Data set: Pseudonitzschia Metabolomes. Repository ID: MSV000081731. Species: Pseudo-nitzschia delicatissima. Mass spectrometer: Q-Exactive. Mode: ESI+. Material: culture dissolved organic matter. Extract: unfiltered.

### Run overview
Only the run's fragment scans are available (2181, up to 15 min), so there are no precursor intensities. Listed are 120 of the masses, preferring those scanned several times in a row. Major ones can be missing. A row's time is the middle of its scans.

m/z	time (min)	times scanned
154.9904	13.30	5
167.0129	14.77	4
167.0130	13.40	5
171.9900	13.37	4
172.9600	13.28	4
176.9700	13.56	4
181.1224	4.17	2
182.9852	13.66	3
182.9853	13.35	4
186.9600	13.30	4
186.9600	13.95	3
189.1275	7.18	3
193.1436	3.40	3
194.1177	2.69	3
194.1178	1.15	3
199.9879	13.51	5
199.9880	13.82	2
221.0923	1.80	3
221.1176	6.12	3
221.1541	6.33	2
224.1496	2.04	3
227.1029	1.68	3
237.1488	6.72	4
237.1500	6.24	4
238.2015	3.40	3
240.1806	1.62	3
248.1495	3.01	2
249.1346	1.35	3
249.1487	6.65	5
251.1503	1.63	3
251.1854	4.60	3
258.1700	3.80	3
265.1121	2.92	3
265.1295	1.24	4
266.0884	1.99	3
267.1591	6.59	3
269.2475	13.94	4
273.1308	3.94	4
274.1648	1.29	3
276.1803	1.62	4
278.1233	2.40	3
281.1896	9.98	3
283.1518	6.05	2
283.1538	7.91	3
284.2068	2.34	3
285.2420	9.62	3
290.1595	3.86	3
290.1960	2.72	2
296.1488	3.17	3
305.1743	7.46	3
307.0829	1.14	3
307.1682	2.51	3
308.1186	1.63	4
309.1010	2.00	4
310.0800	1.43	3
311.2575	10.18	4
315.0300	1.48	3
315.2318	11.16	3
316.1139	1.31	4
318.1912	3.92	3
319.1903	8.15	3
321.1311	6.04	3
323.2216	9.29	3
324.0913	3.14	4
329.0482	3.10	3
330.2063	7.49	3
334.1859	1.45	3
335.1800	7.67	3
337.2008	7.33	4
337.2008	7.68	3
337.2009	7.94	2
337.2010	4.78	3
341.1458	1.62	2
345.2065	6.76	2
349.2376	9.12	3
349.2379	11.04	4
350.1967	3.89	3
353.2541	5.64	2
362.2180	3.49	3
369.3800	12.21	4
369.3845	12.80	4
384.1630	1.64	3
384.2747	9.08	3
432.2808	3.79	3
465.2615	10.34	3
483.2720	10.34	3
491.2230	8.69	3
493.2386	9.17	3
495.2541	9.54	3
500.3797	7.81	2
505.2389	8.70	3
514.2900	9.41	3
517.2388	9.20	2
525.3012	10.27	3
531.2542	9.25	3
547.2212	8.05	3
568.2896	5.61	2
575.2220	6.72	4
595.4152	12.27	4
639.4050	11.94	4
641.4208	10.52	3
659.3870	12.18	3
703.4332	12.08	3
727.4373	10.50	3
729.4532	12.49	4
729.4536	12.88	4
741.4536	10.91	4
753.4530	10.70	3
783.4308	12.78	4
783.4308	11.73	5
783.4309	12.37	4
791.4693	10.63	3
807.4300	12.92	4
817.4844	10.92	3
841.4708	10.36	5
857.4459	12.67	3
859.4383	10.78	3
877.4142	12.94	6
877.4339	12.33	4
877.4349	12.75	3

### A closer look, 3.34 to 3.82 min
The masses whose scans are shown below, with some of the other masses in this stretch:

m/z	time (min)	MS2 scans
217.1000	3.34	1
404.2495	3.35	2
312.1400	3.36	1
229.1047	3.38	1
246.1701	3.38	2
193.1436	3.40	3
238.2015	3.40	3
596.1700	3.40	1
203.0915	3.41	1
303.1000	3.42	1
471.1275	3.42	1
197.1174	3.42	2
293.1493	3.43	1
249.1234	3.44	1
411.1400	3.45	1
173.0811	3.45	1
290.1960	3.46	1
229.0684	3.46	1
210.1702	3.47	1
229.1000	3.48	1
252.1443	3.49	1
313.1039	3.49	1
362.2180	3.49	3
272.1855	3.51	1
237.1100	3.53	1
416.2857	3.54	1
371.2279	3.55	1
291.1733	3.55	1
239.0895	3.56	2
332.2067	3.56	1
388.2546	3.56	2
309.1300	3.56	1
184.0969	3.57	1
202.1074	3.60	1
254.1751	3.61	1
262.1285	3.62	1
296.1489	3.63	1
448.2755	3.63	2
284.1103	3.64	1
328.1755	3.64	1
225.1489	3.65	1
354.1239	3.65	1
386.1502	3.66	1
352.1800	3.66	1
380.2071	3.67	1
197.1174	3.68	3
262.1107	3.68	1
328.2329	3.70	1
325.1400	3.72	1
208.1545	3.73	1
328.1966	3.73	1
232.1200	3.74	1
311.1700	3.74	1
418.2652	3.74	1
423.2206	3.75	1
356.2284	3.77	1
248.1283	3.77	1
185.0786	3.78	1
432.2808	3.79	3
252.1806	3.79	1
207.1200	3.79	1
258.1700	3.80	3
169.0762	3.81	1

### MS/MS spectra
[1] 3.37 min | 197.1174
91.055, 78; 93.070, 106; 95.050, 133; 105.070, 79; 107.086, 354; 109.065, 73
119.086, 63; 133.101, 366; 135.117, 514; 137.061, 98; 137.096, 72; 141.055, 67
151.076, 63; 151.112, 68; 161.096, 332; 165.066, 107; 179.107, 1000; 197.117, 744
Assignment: C11H16O3, seen as [M+H]+. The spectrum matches Loliolide, CC1(C)CC(O)CC2(C)OC(=O)C=C12 (MSI level 2).
Annotated peaks: m/z 93.070 C7H9+; m/z 105.070 C8H9+ (loss of C3H8O3); m/z 107.086 C8H11+ (loss of C3H6O3); m/z 109.065 C7H9O+ (loss of C4H8O2); m/z 119.086 C9H11+ (loss of C2H6O3); m/z 133.101 C10H13+ (loss of CH2O2 + H2O); m/z 135.117 C10H15+ (loss of CH2O3); m/z 137.061 C8H9O2+ (loss of C3H8O); m/z 137.096 C9H13O+ (loss of C2H4O2); m/z 151.076 C9H11O2+ (loss of C2H6O); m/z 151.112 C10H15O+ (loss of CH2O2); m/z 161.096 C11H13O+ (loss of 2 H2O); m/z 179.107 C11H15O2+ (loss of H2O); m/z 197.117 precursor

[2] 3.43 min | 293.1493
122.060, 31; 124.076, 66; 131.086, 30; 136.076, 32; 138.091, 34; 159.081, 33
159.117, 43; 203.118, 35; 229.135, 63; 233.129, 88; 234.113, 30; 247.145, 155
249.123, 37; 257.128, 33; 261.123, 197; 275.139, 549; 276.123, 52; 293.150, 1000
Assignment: Ion formula C15H21N2O4+; adduct and structure open. Confidence 1.00.
Annotated peaks: m/z 122.060 C7H8NO+; m/z 124.076 C7H10NO+; m/z 131.086 C10H11+; m/z 136.076 C8H10NO+; m/z 138.091 C8H12NO+; m/z 159.081 C11H11O+; m/z 159.117 C12H15+; m/z 203.118 C12H15N2O+ (loss of C3H6O3); m/z 233.129 C13H17N2O2+ (loss of C2H4O2); m/z 234.113 C13H16NO3+ (loss of C2H5NO); m/z 247.145 C14H19N2O2+ (loss of CH2O2); m/z 249.123 C13H17N2O3+ (loss of C2H4O); m/z 257.128 C15H17N2O2+ (loss of 2 H2O); m/z 261.123 C14H17N2O3+ (loss of CH4O); m/z 275.139 C15H19N2O3+ (loss of H2O); m/z 276.123 C15H18NO4+ (loss of NH3); m/z 293.150 precursor

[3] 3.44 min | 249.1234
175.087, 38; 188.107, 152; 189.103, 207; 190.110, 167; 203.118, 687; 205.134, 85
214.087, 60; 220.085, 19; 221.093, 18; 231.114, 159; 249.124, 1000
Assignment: Ion C13H17N2O3+, likely [M+H]+ of C13H16N2O3; structure open. Confidence 0.71.
Annotated peaks: m/z 175.087 C10H11N2O+ (loss of C3H6O2); m/z 188.107 C12H14NO+ (loss of CH3NO2); m/z 189.103 C11H13N2O+ (loss of C2H4O2); m/z 190.110 C11H14N2O+•; m/z 203.118 C12H15N2O+ (loss of CH2O2); m/z 205.134 C12H17N2O+ (loss of CO2); m/z 214.087 C13H12NO2+ (loss of H2O + NH3); m/z 231.114 C13H15N2O2+ (loss of H2O); m/z 249.124 precursor

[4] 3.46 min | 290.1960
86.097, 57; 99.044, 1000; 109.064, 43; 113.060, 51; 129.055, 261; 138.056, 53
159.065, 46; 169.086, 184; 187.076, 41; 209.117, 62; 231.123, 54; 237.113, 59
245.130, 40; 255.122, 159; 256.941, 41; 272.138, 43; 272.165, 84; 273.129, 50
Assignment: Best ion formula, uncertain: C14H28NO5+. Confidence 0.82.
Annotated peaks: m/z 86.097 C5H12N+; m/z 99.044 C5H7O2+; m/z 109.064 C7H9O+; m/z 113.060 C6H9O2+; m/z 129.055 C6H9O3+; m/z 138.056 C7H8NO2+; m/z 159.065 C7H11O4+; m/z 209.117 C12H17O3+; m/z 231.123 C11H19O5+ (loss of C3H9N)

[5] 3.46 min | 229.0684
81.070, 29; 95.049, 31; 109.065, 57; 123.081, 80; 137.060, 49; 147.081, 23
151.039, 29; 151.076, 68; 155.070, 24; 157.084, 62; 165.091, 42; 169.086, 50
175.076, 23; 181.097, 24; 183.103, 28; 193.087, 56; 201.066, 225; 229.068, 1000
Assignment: Best ion formula, uncertain: C8H14NaO6+. The call may need more than this one scan.

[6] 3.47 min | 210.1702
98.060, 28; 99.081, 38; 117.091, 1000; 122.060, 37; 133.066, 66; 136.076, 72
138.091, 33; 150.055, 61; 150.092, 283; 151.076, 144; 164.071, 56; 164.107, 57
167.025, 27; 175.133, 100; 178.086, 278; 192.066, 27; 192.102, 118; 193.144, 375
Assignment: Ion C9H24NO4+, likely [M+NH4]+ of C9H20O4; structure open. Confidence 0.94. Likely class: Organooxygen compounds.
Annotated peaks: m/z 117.091 C6H13O2+; m/z 175.133 C9H19O3+ (loss of H2O + NH3); m/z 193.144 C9H21O4+ (loss of NH3)

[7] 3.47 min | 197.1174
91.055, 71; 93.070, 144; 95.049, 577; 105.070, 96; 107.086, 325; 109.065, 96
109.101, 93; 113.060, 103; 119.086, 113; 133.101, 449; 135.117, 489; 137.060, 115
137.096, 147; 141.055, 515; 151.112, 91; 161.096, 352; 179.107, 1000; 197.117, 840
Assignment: Ion formula C11H17O3+; adduct and structure open. Confidence 1.00.
Annotated peaks: m/z 91.055 C7H7+; m/z 93.070 C7H9+; m/z 95.049 C6H7O+; m/z 105.070 C8H9+ (loss of C3H8O3); m/z 107.086 C8H11+ (loss of C3H6O3); m/z 109.065 C7H9O+ (loss of C4H8O2); m/z 109.101 C8H13+ (loss of C3H4O3); m/z 113.060 C6H9O2+ (loss of C5H8O); m/z 119.086 C9H11+ (loss of C2H6O3); m/z 133.101 C10H13+ (loss of CH2O2 + H2O); m/z 135.117 C10H15+ (loss of CH2O3); m/z 137.060 C8H9O2+ (loss of C3H8O); m/z 137.096 C9H13O+ (loss of C2H4O2); m/z 141.055 C7H9O3+ (loss of C4H8); m/z 151.112 C10H15O+ (loss of CH2O2); m/z 161.096 C11H13O+ (loss of 2 H2O); m/z 179.107 C11H15O2+ (loss of H2O); m/z 197.117 precursor

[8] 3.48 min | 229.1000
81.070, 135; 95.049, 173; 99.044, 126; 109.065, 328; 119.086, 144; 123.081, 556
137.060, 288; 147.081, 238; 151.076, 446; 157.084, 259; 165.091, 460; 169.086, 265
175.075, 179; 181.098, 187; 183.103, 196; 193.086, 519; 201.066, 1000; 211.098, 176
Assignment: Neutral losses: CH4S to 181.098. Low-mass fragments fit 165.091 C10H13O2+, 151.076 C9H11O2+, 137.060 C8H9O2+, 123.081 C8H11O+, 119.086 C9H11+, 109.065 C7H9O+, 99.044 C5H7O2+, 95.049 C6H7O+, 81.070 C6H9+.

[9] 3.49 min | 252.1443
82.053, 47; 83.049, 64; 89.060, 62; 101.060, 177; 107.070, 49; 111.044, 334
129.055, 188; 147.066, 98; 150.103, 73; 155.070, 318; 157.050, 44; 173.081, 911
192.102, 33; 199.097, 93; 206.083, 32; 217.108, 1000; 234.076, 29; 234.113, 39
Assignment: [M+NH4]+ of C10H18O6; best candidate, uncertain: 6-[2-(2-hydroxyethoxy)ethoxy]-6-oxohexanoic acid, O=C(O)CCCCC(=O)OCCOCCO. Confidence 0.64.
Annotated peaks: m/z 83.049 C5H7O+; m/z 89.060 C4H9O2+; m/z 101.060 C5H9O2+; m/z 107.070 C4H11O3+; m/z 111.044 C6H7O2+; m/z 129.055 C6H9O3+; m/z 147.066 C6H11O4+; m/z 155.070 C8H11O3+; m/z 157.050 C7H9O4+; m/z 173.081 C8H13O4+; m/z 199.097 C10H15O4+ (loss of 2 H2O + NH3); m/z 217.108 C10H17O5+ (loss of H2O + NH3)
Structure candidates for C10H18O6 [M+NH4]+, most likely first: 0.64 6-[2-(2-hydroxyethoxy)ethoxy]-6-oxohexanoic acid, O=C(O)CCCCC(=O)OCCOCCO; 0.15 bis(2-hydroxyethyl) hexanedioate, O=C(CCCCC(=O)OCCO)OCCO; 0.21 other

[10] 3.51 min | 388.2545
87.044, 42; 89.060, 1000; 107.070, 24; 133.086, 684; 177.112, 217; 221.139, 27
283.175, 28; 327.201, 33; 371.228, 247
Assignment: [M+NH4]+ of C16H34O9: Octaethylene glycol, OCCOCCOCCOCCOCCOCCOCCOCCO. Confidence 0.91. Likely class: Organooxygen compounds.
Annotated peaks: m/z 87.044 C4H7O2+; m/z 89.060 C4H9O2+ (piece *CCOCCO); m/z 133.086 C6H13O3+ (piece *CCOCCOCCO); m/z 177.112 C8H17O4+ (piece *CCOCCOCCOCCO); m/z 371.228 C16H35O9+ (loss of NH3)
Structure candidates for C16H34O9 [M+NH4]+, most likely first: 0.91 Octaethylene glycol, OCCOCCOCCOCCOCCOCCOCCOCCO; 0.09 other

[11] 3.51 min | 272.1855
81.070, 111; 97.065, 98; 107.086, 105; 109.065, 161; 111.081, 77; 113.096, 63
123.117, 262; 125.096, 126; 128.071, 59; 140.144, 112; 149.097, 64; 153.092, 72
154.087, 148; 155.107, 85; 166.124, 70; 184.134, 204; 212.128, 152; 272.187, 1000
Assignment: Neutral losses: C5H8O4 to 140.144. Candidate ion formulas, none certain: C14H26NO4+ 0.82. Top candidate: [M+H]+ of C14H25NO4. If C14H26NO4+: assigned ions: 212.128 C11H18NO3+, 184.134 C10H18NO2+, 166.124 C10H16NO+, 155.107 C9H15O2+, 154.087 C8H12NO2+, 153.092 C9H13O2+, 149.097 C10H13O+, 140.144 C9H18N+, 128.071 C6H10NO2+, 125.096 C8H13O+, 123.117 C9H15+, 113.096 C7H13O+, 111.081 C7H11O+, 109.065 C7H9O+, 107.086 C8H11+, 97.065 C6H9O+, 81.070 C6H9+.

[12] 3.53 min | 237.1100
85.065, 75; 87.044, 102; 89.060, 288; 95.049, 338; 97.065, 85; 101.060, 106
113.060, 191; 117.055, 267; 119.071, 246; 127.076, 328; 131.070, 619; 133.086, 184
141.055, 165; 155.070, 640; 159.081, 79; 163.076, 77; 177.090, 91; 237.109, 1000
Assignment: Ion C11H18NaO4+, likely [M+Na]+ of C11H18O4; structure open. Confidence 0.81.
Annotated peaks: m/z 85.065 C5H9O+; m/z 87.044 C4H7O2+; m/z 89.060 C4H9O2+; m/z 95.049 C6H7O+; m/z 97.065 C6H9O+; m/z 101.060 C5H9O2+; m/z 113.060 C6H9O2+; m/z 117.055 C5H9O3+; m/z 119.071 C5H11O3+; m/z 127.076 C7H11O2+; m/z 131.070 C6H11O3+; m/z 133.086 C6H13O3+; m/z 141.055 C7H9O3+ (loss of C4H9NaO); m/z 155.070 C8H11O3+ (loss of C3H7NaO); m/z 159.081 C11H11O+; m/z 163.076 C10H11O2+; m/z 177.090 C11H13O2+; m/z 237.109 precursor

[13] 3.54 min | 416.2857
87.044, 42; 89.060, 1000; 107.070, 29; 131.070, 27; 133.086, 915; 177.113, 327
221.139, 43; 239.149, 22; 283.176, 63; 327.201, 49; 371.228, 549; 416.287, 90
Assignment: Ion C18H42NO9+, likely [M+NH4]+ of C18H38O9; structure open. Confidence 0.84.
Annotated peaks: m/z 87.044 C4H7O2+; m/z 89.060 C4H9O2+; m/z 133.086 C6H13O3+; m/z 177.113 C8H17O4+; m/z 221.139 C10H21O5+; m/z 283.176 C12H27O7+; m/z 327.201 C14H31O8+ (loss of C4H11NO); m/z 371.228 C16H35O9+ (loss of C2H7N); m/z 416.287 precursor
Structure candidates for C18H38O9 [M+NH4]+, most likely first: 0.41 3,6,9,12,15,18,21,24-octaoxahexacosan-1-ol, CCOCCOCCOCCOCCOCCOCCOCCOCCO; 0.59 other

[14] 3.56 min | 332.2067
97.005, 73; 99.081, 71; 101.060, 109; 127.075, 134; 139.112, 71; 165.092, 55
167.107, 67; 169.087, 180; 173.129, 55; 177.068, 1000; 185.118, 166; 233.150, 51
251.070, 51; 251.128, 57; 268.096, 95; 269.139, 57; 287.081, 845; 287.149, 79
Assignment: Best ion formula, uncertain: C16H30NO6+. This scan alone may not settle the call. Some main peaks are unassigned, so the spectrum may be mixed.

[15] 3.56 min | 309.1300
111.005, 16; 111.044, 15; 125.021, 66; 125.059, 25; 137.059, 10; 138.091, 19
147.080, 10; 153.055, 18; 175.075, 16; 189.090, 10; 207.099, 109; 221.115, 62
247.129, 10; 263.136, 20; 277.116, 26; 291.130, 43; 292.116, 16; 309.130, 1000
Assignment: Low-mass fragments fit 153.055 C8H9O3+, 125.059 C7H9O2+, 111.044 C6H7O2+.

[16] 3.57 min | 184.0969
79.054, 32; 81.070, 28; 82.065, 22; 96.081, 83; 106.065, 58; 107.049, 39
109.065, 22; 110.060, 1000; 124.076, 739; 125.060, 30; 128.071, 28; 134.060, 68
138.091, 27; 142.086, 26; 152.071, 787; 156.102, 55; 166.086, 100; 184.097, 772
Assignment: Ion formula C9H14NO3+; adduct and structure open. Confidence 1.00.
Annotated peaks: m/z 96.081 C6H10N+ (loss of C3H4O3); m/z 106.065 C7H8N+ (loss of C2H6O3); m/z 110.060 C6H8NO+ (loss of C3H6O2); m/z 124.076 C7H10NO+ (loss of C2H4O2); m/z 134.060 C8H8NO+; m/z 152.071 C8H10NO2+ (loss of CH4O); m/z 156.102 C8H14NO2+ (loss of CO); m/z 166.086 C9H12NO2+ (loss of H2O); m/z 184.097 precursor

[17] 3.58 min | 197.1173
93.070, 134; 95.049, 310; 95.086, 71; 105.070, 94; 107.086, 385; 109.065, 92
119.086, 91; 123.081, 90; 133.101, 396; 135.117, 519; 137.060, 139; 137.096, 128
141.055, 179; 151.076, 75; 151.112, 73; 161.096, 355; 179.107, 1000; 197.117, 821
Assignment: C11H16O3, seen as [M+H]+. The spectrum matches Loliolide, CC1(C)CC(O)CC2(C)OC(=O)C=C12 (MSI level 2). Class: Benzofurans.
Annotated peaks: m/z 93.070 C7H9+; m/z 95.049 C6H7O+; m/z 95.086 C7H11+; m/z 105.070 C8H9+ (loss of C3H8O3); m/z 107.086 C8H11+ (loss of C3H6O3); m/z 109.065 C7H9O+ (loss of C4H8O2); m/z 119.086 C9H11+ (loss of C2H6O3); m/z 123.081 C8H11O+ (loss of C3H6O2); m/z 133.101 C10H13+ (loss of CH2O2 + H2O); m/z 135.117 C10H15+ (loss of CH2O3); m/z 137.060 C8H9O2+ (loss of C3H8O); m/z 137.096 C9H13O+ (loss of C2H4O2); m/z 151.076 C9H11O2+ (loss of C2H6O); m/z 151.112 C10H15O+ (loss of CH2O2); m/z 161.096 C11H13O+ (loss of 2 H2O); m/z 179.107 C11H15O2+ (loss of H2O); m/z 197.117 precursor

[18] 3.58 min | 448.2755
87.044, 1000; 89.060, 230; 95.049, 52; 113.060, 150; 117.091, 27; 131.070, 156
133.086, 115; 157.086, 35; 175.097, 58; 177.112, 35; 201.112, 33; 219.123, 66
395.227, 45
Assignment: Best ion formula, uncertain: C18H42NO11+. Confidence 0.66.
Annotated peaks: m/z 87.044 C4H7O2+; m/z 89.060 C4H9O2+; m/z 95.049 C6H7O+; m/z 113.060 C6H9O2+; m/z 131.070 C6H11O3+; m/z 133.086 C6H13O3+; m/z 175.097 C8H15O4+; m/z 219.123 C10H19O5+; m/z 395.227 C18H35O9+ (loss of 2 H2O + NH3)

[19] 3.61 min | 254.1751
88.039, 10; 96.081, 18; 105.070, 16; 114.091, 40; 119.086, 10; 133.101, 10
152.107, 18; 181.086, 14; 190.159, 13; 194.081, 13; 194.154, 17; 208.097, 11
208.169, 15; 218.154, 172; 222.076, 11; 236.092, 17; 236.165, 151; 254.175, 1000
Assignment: Ion C14H24NO3+, likely [M+H]+ of C14H23NO3; structure open. Confidence 0.85.
Annotated peaks: m/z 88.039 C3H6NO2+; m/z 96.081 C6H10N+; m/z 105.070 C8H9+; m/z 114.091 C6H12NO+; m/z 119.086 C9H11+; m/z 133.101 C10H13+; m/z 152.107 C9H14NO+; m/z 181.086 C10H13O3+ (loss of C4H11N); m/z 190.159 C13H20N+ (loss of CH2O2 + H2O); m/z 194.154 C12H20NO+ (loss of C2H4O2); m/z 208.169 C13H22NO+ (loss of CH2O2); m/z 218.154 C14H20NO+ (loss of 2 H2O); m/z 236.165 C14H22NO2+ (loss of H2O); m/z 254.175 precursor

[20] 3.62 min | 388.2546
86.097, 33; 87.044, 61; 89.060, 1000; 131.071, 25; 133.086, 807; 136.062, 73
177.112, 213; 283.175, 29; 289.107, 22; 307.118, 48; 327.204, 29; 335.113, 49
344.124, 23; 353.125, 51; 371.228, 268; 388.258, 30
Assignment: Likely Octaethylene glycol, OCCOCCOCCOCCOCCOCCOCCOCCO (C16H34O9, [M+NH4]+). Confidence 0.89. Likely class: Organooxygen compounds.
Annotated peaks: m/z 87.044 C4H7O2+; m/z 89.060 C4H9O2+ (piece *CCOCCO); m/z 133.086 C6H13O3+ (piece *CCOCCOCCO); m/z 177.112 C8H17O4+ (piece *CCOCCOCCOCCO); m/z 371.228 C16H35O9+ (loss of NH3); m/z 388.258 precursor
Structure candidates for C16H34O9 [M+NH4]+, most likely first: 0.89 Octaethylene glycol, OCCOCCOCCOCCOCCOCCOCCOCCO; 0.11 other

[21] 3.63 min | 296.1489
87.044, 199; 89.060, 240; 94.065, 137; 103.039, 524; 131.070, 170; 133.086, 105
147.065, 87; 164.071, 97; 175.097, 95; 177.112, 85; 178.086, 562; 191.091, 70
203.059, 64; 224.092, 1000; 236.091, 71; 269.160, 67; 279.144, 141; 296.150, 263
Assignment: Ion formula C15H22NO5+; adduct and structure open. This scan alone may not settle the call. Confidence 0.94.
Annotated peaks: m/z 87.044 C4H7O2+; m/z 89.060 C4H9O2+; m/z 94.065 C6H8N+; m/z 103.039 C4H7O3+; m/z 131.070 C6H11O3+; m/z 133.086 C6H13O3+; m/z 147.065 C6H11O4+; m/z 164.071 C9H10NO2+; m/z 175.097 C8H15O4+; m/z 177.112 C8H17O4+; m/z 178.086 C10H12NO2+; m/z 191.091 C8H15O5+; m/z 224.092 C11H14NO4+ (loss of C4H8O); m/z 296.150 precursor

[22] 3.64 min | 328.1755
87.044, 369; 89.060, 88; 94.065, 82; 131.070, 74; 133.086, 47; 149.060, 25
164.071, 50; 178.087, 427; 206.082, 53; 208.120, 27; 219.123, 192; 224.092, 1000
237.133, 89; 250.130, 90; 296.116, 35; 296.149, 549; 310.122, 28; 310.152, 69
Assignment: Best ion formula, uncertain: C16H26NO6+. Confidence 0.77.
Annotated peaks: m/z 87.044 C4H7O2+; m/z 89.060 C4H9O2+; m/z 94.065 C6H8N+; m/z 131.070 C6H11O3+; m/z 133.086 C6H13O3+; m/z 164.071 C9H10NO2+; m/z 178.087 C10H12NO2+; m/z 219.123 C10H19O5+; m/z 224.092 C11H14NO4+; m/z 237.133 C10H21O6+ (loss of C6H5N); m/z 250.130 C10H20NO6+ (loss of C6H6); m/z 296.149 C15H22NO5+ (loss of CH4O)

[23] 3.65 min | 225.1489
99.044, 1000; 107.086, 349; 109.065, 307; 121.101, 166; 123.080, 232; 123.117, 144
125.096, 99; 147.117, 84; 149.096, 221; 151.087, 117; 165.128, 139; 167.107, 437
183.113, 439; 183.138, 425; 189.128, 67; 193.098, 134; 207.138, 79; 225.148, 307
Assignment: Ion C13H21O3+, likely [M+H]+ of C13H20O3; structure open. Confidence 0.79.
Annotated peaks: m/z 99.044 C5H7O2+; m/z 107.086 C8H11+; m/z 109.065 C7H9O+; m/z 121.101 C9H13+; m/z 123.080 C8H11O+; m/z 123.117 C9H15+; m/z 125.096 C8H13O+; m/z 147.117 C11H15+ (loss of C2H6O3); m/z 149.096 C10H13O+ (loss of C3H8O2); m/z 165.128 C11H17O+ (loss of C2H4O2); m/z 167.107 C10H15O2+ (loss of C3H6O); m/z 183.138 C11H19O2+ (loss of C2H2O); m/z 189.128 C13H17O+ (loss of 2 H2O); m/z 207.138 C13H19O2+ (loss of H2O); m/z 225.148 precursor

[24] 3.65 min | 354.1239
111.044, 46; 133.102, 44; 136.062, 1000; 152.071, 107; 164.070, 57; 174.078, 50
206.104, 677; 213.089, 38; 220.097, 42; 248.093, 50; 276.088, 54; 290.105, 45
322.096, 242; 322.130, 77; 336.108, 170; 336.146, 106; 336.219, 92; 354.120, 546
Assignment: Low-mass fragments fit 174.078 C8H8N5+, 152.071 C8H10NO2+, 136.062 C5H6N5+. Often a marker: 136.062 (protonated adenine); isomers are possible.

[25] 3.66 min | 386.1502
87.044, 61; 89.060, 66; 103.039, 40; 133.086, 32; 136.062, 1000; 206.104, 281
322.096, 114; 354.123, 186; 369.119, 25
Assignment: Neutral losses: CH4O to 354.123. Low-mass fragments fit 136.062 C5H6N5+, 89.060 C4H9O2+, 87.044 C4H7O2+. Often a marker: 136.062 (protonated adenine); isomers are possible.

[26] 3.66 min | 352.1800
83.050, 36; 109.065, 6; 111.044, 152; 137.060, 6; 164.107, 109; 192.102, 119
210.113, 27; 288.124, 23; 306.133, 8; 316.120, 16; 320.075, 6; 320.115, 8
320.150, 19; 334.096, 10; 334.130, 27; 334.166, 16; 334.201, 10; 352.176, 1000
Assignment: Low-mass fragments fit 164.107 C10H14NO+, 111.044 C6H7O2+, 83.050 C5H7O+.

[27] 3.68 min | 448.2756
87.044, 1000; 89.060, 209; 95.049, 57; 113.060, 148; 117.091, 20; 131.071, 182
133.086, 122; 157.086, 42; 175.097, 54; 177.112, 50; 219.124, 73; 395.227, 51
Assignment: Best ion formula, uncertain: C18H42NO11+. Confidence 0.66.
Annotated peaks: m/z 87.044 C4H7O2+; m/z 89.060 C4H9O2+; m/z 95.049 C6H7O+; m/z 113.060 C6H9O2+; m/z 131.071 C6H11O3+; m/z 133.086 C6H13O3+; m/z 157.086 C8H13O3+; m/z 175.097 C8H15O4+; m/z 177.112 C8H17O4+; m/z 219.124 C10H19O5+; m/z 395.227 C18H35O9+ (loss of 2 H2O + NH3)

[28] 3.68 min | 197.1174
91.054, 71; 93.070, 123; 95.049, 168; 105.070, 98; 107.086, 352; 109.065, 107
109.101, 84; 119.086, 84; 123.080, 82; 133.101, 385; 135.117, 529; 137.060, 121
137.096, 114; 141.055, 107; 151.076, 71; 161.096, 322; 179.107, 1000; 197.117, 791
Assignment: [M+H]+, C11H16O3, CC1(C)CC(O)CC2(C)OC(=O)C=C12, Loliolide [level 2].
Annotated peaks: m/z 91.054 C7H7+; m/z 93.070 C7H9+; m/z 95.049 C6H7O+; m/z 105.070 C8H9+ (loss of C3H8O3); m/z 107.086 C8H11+ (loss of C3H6O3); m/z 109.065 C7H9O+ (loss of C4H8O2); m/z 109.101 C8H13+ (loss of C3H4O3); m/z 119.086 C9H11+ (loss of C2H6O3); m/z 123.080 C8H11O+ (loss of C3H6O2); m/z 133.101 C10H13+ (loss of CH2O2 + H2O); m/z 135.117 C10H15+ (loss of CH2O3); m/z 137.060 C8H9O2+ (loss of C3H8O); m/z 137.096 C9H13O+ (loss of C2H4O2); m/z 151.076 C9H11O2+ (loss of C2H6O); m/z 161.096 C11H13O+ (loss of 2 H2O); m/z 179.107 C11H15O2+ (loss of H2O); m/z 197.117 precursor

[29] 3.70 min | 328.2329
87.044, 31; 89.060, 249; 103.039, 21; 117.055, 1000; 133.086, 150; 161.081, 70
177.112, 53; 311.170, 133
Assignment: Best ion formula, uncertain: C14H34NO7+. Confidence 0.54.
Annotated peaks: m/z 89.060 C4H9O2+; m/z 117.055 C5H9O3+; m/z 133.086 C6H13O3+; m/z 161.081 C7H13O4+; m/z 177.112 C8H17O4+

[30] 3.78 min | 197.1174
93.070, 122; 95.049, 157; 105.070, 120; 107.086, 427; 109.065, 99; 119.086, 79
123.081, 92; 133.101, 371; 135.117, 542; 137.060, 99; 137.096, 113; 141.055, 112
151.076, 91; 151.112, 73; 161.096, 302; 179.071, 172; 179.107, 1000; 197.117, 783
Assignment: Loliolide, C11H16O3, [M+H]+, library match (level 2). SMILES CC1(C)CC(O)CC2(C)OC(=O)C=C12 Isomers are not excluded. Belongs to Organoheterocyclic compounds / Benzofurans.
Annotated peaks: m/z 93.070 C7H9+; m/z 95.049 C6H7O+; m/z 105.070 C8H9+ (loss of C3H8O3); m/z 107.086 C8H11+ (loss of C3H6O3); m/z 109.065 C7H9O+ (loss of C4H8O2); m/z 119.086 C9H11+ (loss of C2H6O3); m/z 123.081 C8H11O+ (loss of C3H6O2); m/z 133.101 C10H13+ (loss of CH2O2 + H2O); m/z 135.117 C10H15+ (loss of CH2O3); m/z 137.060 C8H9O2+ (loss of C3H8O); m/z 137.096 C9H13O+ (loss of C2H4O2); m/z 151.076 C9H11O2+ (loss of C2H6O); m/z 151.112 C10H15O+ (loss of CH2O2); m/z 161.096 C11H13O+ (loss of 2 H2O); m/z 179.107 C11H15O2+ (loss of H2O); m/z 197.117 precursor

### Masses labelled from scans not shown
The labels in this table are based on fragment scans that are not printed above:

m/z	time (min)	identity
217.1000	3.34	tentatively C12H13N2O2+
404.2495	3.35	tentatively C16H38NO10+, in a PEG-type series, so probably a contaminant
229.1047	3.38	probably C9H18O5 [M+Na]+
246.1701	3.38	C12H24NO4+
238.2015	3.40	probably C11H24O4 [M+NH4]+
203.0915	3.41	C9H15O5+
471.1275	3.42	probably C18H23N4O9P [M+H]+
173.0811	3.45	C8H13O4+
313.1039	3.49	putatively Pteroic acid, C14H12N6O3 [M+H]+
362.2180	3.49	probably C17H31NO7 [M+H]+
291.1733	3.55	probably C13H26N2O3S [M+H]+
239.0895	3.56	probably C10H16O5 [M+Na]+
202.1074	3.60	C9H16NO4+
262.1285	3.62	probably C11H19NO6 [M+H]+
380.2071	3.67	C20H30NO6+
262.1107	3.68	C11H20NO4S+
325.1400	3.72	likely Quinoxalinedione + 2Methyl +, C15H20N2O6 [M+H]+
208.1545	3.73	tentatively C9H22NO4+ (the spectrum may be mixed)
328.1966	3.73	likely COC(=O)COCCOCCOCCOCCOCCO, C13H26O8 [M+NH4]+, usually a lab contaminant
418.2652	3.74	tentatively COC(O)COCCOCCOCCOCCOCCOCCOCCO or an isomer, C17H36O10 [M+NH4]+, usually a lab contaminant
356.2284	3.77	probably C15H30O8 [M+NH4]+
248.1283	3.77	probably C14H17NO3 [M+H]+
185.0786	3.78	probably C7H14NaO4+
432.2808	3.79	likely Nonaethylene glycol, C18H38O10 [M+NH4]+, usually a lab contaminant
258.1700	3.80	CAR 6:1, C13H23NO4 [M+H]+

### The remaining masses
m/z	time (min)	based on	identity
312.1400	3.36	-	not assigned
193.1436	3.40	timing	probably [M+H]+ of the molecule that gives 210.1702 (C9H20O4)
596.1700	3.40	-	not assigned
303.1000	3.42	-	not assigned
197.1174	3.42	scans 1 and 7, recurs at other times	putatively Loliolide, C11H16O3 [M+H]+ (perhaps background, or a peak's tail)
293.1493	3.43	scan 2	C15H21N2O4+
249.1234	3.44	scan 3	probably C13H16N2O3 [M+H]+
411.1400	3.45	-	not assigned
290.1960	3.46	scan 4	tentatively C14H28NO5+
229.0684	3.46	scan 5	tentatively C8H14NaO6+
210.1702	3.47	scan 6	probably C9H20O4 [M+NH4]+
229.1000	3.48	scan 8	not assigned
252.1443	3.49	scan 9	tentatively 6-[2-(2-hydroxyethoxy)ethoxy]-6-oxohexanoic acid, C10H18O6 [M+NH4]+, usually a lab contaminant
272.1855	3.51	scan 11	not assigned
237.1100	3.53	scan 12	probably C11H18O4 [M+Na]+
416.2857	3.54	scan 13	probably C18H38O9 [M+NH4]+, in a PEG-type series, so probably a contaminant
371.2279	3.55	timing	probably [M+H]+ of the molecule that gives 388.2546 (Octaethylene glycol), usually a lab contaminant
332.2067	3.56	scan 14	tentatively C16H30NO6+ (the spectrum may be mixed)
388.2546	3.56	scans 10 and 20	Octaethylene glycol, C16H34O9 [M+NH4]+, usually a lab contaminant
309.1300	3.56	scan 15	not assigned
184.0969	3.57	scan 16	C9H14NO3+
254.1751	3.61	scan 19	probably C14H23NO3 [M+H]+
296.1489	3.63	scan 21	probably C15H22NO5+
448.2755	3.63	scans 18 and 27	tentatively C18H42NO11+, in a PEG-type series, so probably a contaminant
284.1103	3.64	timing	probably [M+Na]+ of the molecule that gives 262.1285 (C11H19NO6)
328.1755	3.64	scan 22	tentatively C16H26NO6+
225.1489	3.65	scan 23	probably C13H20O3 [M+H]+
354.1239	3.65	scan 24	not assigned
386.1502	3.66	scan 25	not assigned
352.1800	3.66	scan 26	not assigned
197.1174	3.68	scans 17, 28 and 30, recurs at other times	putatively Loliolide, C11H16O3 [M+H]+ (perhaps background, or a peak's tail)
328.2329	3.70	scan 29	tentatively C14H34NO7+, in a PEG-type series, so probably a contaminant
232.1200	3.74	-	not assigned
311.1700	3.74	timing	probably [M+H]+ of the molecule that gives 328.1966 (likely COC(=O)COCCOCCOCCOCCOCCO), usually a lab contaminant
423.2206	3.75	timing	probably [M+Na]+ of the molecule that gives 418.2652 (tentatively COC(O)COCCOCCOCCOCCOCCOCCOCCO or an isomer), usually a lab contaminant
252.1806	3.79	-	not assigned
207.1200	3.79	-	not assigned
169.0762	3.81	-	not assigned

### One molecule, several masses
- At 3.47 min, 2 masses probably come from one molecule, C9H20O4: 210.1702 [M+NH4]+ and 193.1436 [M+H]+.
- At 3.56 min, 2 masses probably come from one molecule, Octaethylene glycol (C16H34O9), usually a lab contaminant: 388.2546 [M+NH4]+ and 371.2279 [M+H]+.
- At 3.62 min, 2 masses probably come from one molecule, C11H19NO6: 262.1285 [M+H]+ and 284.1103 [M+Na]+.
- At 3.73 min, 2 masses probably come from one molecule, likely COC(=O)COCCOCCOCCOCCOCCO (C13H26O8), usually a lab contaminant: 328.1966 [M+NH4]+ and 311.1700 [M+H]+.
- At 3.74 min, 2 masses probably come from one molecule, tentatively COC(O)COCCOCCOCCOCCOCCOCCOCCO or an isomer (C17H36O10), usually a lab contaminant: 418.2652 [M+NH4]+ and 423.2206 [M+Na]+.